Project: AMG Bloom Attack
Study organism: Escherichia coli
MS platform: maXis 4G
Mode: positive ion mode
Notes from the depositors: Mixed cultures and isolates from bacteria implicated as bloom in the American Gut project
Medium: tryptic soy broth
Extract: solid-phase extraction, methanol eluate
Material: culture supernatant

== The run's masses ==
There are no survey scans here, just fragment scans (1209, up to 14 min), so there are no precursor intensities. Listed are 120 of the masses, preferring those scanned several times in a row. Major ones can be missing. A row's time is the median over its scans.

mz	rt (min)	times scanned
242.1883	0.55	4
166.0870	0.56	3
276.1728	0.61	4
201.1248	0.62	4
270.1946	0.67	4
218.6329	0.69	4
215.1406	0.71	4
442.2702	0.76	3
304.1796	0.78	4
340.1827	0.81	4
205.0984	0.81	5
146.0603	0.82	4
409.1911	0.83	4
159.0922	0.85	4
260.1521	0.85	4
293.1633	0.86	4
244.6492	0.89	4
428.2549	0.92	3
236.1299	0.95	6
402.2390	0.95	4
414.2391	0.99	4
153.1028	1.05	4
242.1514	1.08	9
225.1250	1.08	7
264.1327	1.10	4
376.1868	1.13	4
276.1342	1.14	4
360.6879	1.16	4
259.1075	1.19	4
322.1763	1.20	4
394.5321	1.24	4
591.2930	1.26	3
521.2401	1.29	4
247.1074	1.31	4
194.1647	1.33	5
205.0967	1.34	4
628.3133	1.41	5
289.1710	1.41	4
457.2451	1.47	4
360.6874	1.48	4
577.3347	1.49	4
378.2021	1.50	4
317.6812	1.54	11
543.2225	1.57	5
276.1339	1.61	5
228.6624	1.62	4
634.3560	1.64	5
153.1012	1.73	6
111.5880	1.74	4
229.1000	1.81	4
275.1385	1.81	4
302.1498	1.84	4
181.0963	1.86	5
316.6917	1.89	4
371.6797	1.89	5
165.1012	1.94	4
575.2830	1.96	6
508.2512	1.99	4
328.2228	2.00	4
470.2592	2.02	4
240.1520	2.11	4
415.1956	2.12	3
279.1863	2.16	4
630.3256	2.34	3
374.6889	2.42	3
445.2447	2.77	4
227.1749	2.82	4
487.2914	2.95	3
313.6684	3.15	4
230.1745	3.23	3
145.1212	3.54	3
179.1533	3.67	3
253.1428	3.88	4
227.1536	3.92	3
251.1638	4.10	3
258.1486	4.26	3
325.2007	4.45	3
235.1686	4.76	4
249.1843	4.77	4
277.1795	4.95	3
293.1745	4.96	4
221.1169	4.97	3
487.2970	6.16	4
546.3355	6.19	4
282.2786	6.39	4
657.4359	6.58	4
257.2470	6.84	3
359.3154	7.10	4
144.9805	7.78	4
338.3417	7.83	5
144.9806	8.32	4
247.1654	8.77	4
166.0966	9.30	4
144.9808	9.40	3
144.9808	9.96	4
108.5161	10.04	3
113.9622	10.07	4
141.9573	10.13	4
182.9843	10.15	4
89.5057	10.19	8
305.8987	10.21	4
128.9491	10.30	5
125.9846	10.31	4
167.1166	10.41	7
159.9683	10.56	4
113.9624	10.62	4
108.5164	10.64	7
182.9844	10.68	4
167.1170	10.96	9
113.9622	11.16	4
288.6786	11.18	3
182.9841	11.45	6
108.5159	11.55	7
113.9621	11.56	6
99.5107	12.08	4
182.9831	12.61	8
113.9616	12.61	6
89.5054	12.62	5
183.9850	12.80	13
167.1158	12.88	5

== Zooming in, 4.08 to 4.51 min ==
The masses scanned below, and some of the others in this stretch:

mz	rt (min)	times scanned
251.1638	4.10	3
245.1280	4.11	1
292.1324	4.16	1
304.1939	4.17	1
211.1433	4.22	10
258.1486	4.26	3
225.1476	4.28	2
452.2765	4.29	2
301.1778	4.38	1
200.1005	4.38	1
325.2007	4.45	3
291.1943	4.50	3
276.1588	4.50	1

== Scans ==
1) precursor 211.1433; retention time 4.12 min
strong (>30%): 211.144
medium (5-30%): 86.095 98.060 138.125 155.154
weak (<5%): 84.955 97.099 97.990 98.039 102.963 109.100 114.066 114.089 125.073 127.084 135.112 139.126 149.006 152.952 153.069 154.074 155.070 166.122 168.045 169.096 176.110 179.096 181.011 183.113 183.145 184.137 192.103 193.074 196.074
[M+H]+ of C11H18N2O2; a weak lead is Cyclo(proline-leucine), CC(C)CC1NC(=O)C2CCCN2C1=O or something close to it.

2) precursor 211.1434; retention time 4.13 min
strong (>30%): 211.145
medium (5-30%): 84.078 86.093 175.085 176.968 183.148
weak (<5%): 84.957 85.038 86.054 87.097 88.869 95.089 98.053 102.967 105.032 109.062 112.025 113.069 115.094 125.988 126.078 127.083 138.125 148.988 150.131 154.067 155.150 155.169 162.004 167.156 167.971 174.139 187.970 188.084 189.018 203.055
The ion is C11H19N2O2+. This scan alone may not settle the call.

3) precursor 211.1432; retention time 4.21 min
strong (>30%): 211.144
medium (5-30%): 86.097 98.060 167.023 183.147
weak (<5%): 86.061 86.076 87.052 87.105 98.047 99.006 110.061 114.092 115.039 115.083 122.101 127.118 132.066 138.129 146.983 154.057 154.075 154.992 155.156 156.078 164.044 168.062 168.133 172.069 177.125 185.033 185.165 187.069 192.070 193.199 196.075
[M+H]+ of C11H18N2O2; a weak lead is Cyclo(proline-leucine), CC(C)CC1NC(=O)C2CCCN2C1=O or something close to it.

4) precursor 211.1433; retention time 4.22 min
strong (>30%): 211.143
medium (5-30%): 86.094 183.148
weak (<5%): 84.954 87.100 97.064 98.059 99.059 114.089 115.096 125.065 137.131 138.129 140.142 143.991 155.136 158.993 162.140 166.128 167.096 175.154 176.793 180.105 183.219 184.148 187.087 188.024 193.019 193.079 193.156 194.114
Ion formula probably C11H19N2O2+.
Assigned peaks:
m/z 211.143 C11H19N2O2+ precursor
m/z 194.114 C11H16NO2+ (NH3 lost)
m/z 183.148 C10H19N2O+ (CO lost)
m/z 140.142 C9H18N+ (C2HNO2 lost)
m/z 137.131 C10H17+ (CH2N2O2 lost)
m/z 114.089 C6H12NO+ (C5H7NO lost)
m/z 98.059 C5H8NO+
m/z 97.064 C6H9O+
m/z 86.094 C5H12N+

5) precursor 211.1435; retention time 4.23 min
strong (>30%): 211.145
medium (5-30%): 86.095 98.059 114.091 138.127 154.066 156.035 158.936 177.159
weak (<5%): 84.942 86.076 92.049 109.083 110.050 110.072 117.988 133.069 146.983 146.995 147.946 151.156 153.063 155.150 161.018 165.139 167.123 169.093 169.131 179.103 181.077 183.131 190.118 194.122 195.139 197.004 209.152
Ion formula probably C11H19N2O2+.

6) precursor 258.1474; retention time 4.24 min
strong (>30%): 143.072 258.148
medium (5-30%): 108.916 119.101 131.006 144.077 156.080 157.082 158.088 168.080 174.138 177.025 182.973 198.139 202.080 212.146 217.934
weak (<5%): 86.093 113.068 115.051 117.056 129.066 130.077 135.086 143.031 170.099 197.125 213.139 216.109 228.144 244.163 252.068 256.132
Ion formula probably C16H20NO2+.

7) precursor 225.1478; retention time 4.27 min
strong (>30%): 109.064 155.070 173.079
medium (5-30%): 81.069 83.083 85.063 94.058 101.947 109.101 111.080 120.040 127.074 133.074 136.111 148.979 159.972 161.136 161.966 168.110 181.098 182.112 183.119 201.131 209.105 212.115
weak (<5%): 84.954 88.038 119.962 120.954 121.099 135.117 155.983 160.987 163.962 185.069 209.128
Ion formula probably C13H21O3+.
Structure candidates for C13H20O3 [M+H]+, most likely first:
6,6-dimethyl-5-pentoxycyclohex-4-ene-1,3-dione, CCCCCOC1=CC(=O)CC(=O)C1(C)C: 10%
none of these: 90%
Assigned peaks:
m/z 155.070 C8H11O3+ (C5H10 lost)
m/z 135.117 C10H15+ (C3H6O3 lost)
m/z 127.074 C7H11O2+ (C6H10O lost)
m/z 121.099 C9H13+
m/z 111.080 C7H11O+
m/z 109.101 C8H13+
m/z 109.064 C7H9O+
m/z 85.063 C5H9O+
m/z 81.069 C6H9+

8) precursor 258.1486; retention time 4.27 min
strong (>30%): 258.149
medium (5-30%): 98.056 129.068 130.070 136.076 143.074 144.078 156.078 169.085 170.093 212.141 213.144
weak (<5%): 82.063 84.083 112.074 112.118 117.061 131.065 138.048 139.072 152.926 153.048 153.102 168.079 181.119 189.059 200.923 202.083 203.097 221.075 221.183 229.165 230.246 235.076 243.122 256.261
Likely formula C16H19NO2 ([M+H]+, ion C16H20NO2+).

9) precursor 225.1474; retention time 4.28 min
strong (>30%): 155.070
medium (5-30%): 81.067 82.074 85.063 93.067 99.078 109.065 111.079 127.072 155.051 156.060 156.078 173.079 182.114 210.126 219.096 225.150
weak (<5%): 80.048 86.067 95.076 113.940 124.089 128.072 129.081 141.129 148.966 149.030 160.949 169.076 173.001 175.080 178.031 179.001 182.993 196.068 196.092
Likely formula C13H20O3 ([M+H]+, ion C13H21O3+). This scan alone may not settle the call.
Assigned peaks:
m/z 225.150 C13H21O3+ precursor
m/z 155.070 C8H11O3+ (C5H10 lost)
m/z 111.079 C7H11O+
m/z 109.065 C7H9O+
m/z 85.063 C5H9O+

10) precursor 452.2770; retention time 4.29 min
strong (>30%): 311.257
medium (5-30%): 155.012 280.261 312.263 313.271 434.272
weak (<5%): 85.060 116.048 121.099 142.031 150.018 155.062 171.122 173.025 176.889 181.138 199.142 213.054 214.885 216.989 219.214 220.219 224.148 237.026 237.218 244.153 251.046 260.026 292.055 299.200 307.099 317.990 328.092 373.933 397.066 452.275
Lipid: LPE 16:1 (C21H42NO7P, [M+H]+).
Assigned peaks:
m/z 452.275 C21H43NO7P+ precursor
m/z 313.271 C19H37O3+
m/z 311.257 C19H35O3+
m/z 280.261 C18H34NO+

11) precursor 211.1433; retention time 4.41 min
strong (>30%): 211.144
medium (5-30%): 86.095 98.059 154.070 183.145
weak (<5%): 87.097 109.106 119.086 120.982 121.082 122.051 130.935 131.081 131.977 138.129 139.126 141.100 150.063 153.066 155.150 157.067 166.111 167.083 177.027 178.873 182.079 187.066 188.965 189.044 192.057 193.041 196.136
Ion formula probably C11H19N2O2+.

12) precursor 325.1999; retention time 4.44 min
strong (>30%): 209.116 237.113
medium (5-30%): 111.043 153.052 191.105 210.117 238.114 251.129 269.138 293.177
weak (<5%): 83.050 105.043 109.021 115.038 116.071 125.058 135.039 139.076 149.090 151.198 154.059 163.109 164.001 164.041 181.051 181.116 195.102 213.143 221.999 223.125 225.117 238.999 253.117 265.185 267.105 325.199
Likely formula C18H28O5 ([M+H]+, ion C18H29O5+).
Assigned peaks:
m/z 325.199 C18H29O5+ precursor
m/z 269.138 C14H21O5+ (C4H8 lost)
m/z 237.113 C13H17O4+ (C5H12O lost)
m/z 209.116 C12H17O3+
m/z 191.105 C12H15O2+
m/z 163.109 C11H15O+
m/z 153.052 C8H9O3+
m/z 111.043 C6H7O2+

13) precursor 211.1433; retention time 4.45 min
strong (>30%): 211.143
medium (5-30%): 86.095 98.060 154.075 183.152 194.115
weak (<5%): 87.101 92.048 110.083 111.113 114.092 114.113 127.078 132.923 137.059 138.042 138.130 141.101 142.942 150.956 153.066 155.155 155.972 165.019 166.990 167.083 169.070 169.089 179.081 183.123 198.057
[M+H]+ of C11H18N2O2; a weak lead is Cyclo(proline-leucine), CC(C)CC1NC(=O)C2CCCN2C1=O or something close to it.

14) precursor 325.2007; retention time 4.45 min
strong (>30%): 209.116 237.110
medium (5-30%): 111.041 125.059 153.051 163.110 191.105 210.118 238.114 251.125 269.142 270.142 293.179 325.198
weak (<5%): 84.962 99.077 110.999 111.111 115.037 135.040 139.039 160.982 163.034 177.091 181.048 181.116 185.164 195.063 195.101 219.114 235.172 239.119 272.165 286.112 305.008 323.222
Likely formula C18H28O5 ([M+H]+, ion C18H29O5+).
Assigned peaks:
m/z 325.198 C18H29O5+ precursor
m/z 251.125 C14H19O4+ (C4H10O lost)
m/z 237.110 C13H17O4+ (C5H12O lost)
m/z 209.116 C12H17O3+
m/z 191.105 C12H15O2+
m/z 181.048 C9H9O4+
m/z 163.110 C11H15O+
m/z 125.059 C7H9O2+

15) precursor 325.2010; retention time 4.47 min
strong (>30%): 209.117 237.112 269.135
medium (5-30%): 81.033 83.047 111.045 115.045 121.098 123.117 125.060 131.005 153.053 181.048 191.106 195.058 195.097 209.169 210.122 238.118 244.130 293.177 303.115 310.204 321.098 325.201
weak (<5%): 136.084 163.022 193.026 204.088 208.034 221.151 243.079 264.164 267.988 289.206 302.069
Likely formula C18H28O5 ([M+H]+, ion C18H29O5+). This scan alone may not settle the call.
Assigned peaks:
m/z 325.201 C18H29O5+ precursor
m/z 269.135 C14H21O5+ (C4H8 lost)
m/z 237.112 C13H17O4+ (C5H12O lost)
m/z 221.151 C14H21O2+
m/z 209.117 C12H17O3+
m/z 191.106 C12H15O2+
m/z 181.048 C9H9O4+
m/z 153.053 C8H9O3+
m/z 125.060 C7H9O2+
m/z 123.117 C9H15+
m/z 111.045 C6H7O2+
m/z 83.047 C5H7O+
m/z 81.033 C5H5O+

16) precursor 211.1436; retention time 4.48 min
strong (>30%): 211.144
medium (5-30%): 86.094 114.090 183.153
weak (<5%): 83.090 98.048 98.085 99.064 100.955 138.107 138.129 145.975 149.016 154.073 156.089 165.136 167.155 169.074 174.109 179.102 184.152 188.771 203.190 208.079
Ion formula probably C11H19N2O2+.

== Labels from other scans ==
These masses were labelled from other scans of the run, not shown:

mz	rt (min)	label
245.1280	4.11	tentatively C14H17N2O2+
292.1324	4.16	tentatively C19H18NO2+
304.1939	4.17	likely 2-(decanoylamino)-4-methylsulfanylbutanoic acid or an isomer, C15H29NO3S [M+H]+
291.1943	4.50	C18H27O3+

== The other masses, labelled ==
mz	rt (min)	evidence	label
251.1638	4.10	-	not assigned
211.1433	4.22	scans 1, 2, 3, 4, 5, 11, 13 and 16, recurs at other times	tentatively Cyclo(proline-leucine) or an isomer, C11H18N2O2 [M+H]+ (perhaps background, or a peak's tail)
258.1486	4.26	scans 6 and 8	probably C16H19NO2 [M+H]+
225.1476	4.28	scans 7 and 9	probably C13H20O3 [M+H]+
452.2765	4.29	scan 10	LPE 16:1, C21H42NO7P [M+H]+
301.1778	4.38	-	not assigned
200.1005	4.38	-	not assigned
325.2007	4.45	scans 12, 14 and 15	probably C18H28O5 [M+H]+
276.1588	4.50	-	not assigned